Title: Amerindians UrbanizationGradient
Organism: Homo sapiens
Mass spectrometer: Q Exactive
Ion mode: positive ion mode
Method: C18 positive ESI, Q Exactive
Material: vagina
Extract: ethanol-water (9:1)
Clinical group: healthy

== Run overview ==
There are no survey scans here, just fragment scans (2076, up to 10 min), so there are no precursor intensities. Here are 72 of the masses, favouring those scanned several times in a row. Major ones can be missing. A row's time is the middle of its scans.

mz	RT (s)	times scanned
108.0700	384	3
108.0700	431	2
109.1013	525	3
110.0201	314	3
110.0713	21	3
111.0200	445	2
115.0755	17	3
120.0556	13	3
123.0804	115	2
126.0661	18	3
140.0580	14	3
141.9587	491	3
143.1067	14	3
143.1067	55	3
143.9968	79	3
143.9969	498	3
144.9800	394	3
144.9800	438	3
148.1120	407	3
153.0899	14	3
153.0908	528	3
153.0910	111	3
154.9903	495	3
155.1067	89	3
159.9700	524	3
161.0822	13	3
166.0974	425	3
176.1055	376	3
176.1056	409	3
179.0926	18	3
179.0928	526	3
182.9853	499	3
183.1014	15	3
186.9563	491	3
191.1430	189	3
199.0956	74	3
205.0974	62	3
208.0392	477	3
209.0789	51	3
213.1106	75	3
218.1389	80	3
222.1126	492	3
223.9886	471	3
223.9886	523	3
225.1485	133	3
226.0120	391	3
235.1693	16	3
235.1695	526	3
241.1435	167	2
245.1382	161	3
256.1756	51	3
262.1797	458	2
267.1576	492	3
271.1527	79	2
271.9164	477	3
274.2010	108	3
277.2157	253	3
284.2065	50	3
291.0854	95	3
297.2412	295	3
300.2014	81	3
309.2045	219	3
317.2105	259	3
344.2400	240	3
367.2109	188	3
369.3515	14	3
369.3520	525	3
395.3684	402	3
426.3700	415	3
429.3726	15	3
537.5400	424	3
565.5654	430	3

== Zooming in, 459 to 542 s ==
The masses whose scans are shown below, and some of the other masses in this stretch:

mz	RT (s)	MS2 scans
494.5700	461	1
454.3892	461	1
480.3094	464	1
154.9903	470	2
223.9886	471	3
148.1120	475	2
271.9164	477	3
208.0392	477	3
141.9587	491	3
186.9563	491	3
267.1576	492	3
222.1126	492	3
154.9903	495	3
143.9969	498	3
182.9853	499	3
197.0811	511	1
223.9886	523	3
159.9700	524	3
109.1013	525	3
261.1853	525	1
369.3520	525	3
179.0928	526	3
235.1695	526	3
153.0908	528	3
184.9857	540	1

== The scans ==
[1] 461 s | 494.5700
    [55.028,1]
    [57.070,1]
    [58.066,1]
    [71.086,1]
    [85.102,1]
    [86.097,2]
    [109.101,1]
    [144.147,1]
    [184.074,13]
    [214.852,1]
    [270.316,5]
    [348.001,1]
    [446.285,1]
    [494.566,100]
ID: By mass alone: 109.101 C8H13+, 86.097 C5H12N+, 71.086 C5H11+, 58.066 C3H8N+, 57.070 C4H9+.

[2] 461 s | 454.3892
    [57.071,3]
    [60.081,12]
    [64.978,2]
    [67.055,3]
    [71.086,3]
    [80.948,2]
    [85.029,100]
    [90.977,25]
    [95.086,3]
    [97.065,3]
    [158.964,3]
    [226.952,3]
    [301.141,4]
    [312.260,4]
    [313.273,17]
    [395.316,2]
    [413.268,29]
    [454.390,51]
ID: [M+H]+ of CAR 20:1, C27H51NO4 (rule-based lipid annotation).

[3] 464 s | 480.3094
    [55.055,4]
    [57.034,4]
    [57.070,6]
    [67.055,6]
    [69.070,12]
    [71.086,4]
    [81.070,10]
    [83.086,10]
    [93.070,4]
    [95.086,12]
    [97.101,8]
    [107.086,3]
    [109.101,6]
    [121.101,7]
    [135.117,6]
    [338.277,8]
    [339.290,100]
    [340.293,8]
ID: Level 3: LPE 18:1 | C23H46NO7P | [M+H]+. Double-bond position and branching are not determined.

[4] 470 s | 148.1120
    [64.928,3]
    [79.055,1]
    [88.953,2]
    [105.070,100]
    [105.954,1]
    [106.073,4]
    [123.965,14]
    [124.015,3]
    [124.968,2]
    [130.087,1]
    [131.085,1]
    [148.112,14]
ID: Composition C10H14N+; not identified further. Estimated probability 0.99.

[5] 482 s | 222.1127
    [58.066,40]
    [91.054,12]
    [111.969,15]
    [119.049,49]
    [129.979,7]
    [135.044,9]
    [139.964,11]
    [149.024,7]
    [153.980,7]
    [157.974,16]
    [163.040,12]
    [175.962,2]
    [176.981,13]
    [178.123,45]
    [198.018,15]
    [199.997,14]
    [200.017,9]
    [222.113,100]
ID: Assigned product ions: 178.123 C11H16NO+, 119.049 C8H7O+, 91.054 C7H7+, 58.066 C3H8N+. Composition C12H16NO3+; not identified further. Estimated probability 1.00.
Ranked candidates for C12H16NO3 [M]+: C[N+](C)(C)CC(=O)c1ccc(C(=O)O)cc1 (in silico), p=0.10; C[N+](C)(C)C(C(=O)O)C(=O)c1ccccc1 (in silico), p=0.10; something else, p=0.80

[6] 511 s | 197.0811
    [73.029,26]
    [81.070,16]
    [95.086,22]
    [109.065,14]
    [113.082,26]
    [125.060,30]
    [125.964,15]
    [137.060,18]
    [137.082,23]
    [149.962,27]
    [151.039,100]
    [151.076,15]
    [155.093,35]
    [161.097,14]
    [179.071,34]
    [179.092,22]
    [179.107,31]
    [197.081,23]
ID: C10H13O4+; most likely C10H12O4 as [M+H]+. No structure assigned. Estimated probability 0.97.

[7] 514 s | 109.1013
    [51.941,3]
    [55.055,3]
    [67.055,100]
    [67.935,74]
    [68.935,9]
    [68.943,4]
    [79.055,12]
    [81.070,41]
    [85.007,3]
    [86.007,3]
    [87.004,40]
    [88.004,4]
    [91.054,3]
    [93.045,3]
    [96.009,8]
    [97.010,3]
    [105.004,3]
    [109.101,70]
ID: Composition C8H13+; not identified further. Estimated probability 0.98.
Ranked candidates for C8H12 [M+H]+: 4-Vinylcyclohexene, C=CC1CC=CCC1, p=0.06; 1,3-Octadiene, C1=CCCCCC=C1, p=0.04; something else, p=0.90

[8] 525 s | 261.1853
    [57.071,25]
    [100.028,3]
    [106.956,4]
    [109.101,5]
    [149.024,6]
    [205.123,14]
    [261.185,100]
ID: Composition C17H25O2+; not identified further. Estimated probability 0.99.
Ranked candidates for C17H24O2 [M+H]+: 1-(3,5-ditert-butyl-4-hydroxyphenyl)prop-2-en-1-one, C=CC(=O)c1cc(C(C)(C)C)c(O)c(C(C)(C)C)c1, p=0.06; 6,8-ditert-butyl-3,4-dihydrochromen-2-one, CC(C)(C)c1cc2c(c(C(C)(C)C)c1)OC(=O)CC2, p=0.03; CC(=O)c1cc(C(C)(C)C)c(C=O)c(C(C)(C)C)c1 (in silico), p=0.03; something else, p=0.88

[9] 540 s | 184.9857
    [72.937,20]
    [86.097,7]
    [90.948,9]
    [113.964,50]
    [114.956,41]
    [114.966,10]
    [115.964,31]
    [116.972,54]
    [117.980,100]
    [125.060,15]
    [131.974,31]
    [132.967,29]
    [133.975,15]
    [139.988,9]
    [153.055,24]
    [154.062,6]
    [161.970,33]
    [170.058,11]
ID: Likely inorganic or metal-containing ion. Estimated probability 0.65.

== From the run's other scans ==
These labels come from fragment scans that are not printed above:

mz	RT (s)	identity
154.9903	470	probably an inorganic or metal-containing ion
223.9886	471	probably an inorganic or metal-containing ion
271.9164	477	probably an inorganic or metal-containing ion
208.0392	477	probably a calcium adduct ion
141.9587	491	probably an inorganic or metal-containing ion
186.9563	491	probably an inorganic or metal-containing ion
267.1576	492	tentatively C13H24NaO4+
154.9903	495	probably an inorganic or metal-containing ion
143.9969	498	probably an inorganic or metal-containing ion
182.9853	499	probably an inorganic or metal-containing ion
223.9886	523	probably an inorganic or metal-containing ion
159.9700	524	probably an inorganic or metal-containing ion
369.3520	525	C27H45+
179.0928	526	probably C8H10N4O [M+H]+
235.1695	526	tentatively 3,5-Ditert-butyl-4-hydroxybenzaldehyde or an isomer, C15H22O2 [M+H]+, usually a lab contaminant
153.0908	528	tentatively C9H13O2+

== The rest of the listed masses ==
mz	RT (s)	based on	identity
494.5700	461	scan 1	not assigned
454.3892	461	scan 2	CAR 20:1, C27H51NO4 [M+H]+
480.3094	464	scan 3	LPE 18:1, C23H46NO7P [M+H]+
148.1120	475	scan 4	C10H14N+
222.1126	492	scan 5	C12H16NO3+
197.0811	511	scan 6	probably C10H12O4 [M+H]+
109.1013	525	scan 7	C8H13+
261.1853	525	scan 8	C17H25O2+
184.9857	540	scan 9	probably an inorganic or metal-containing ion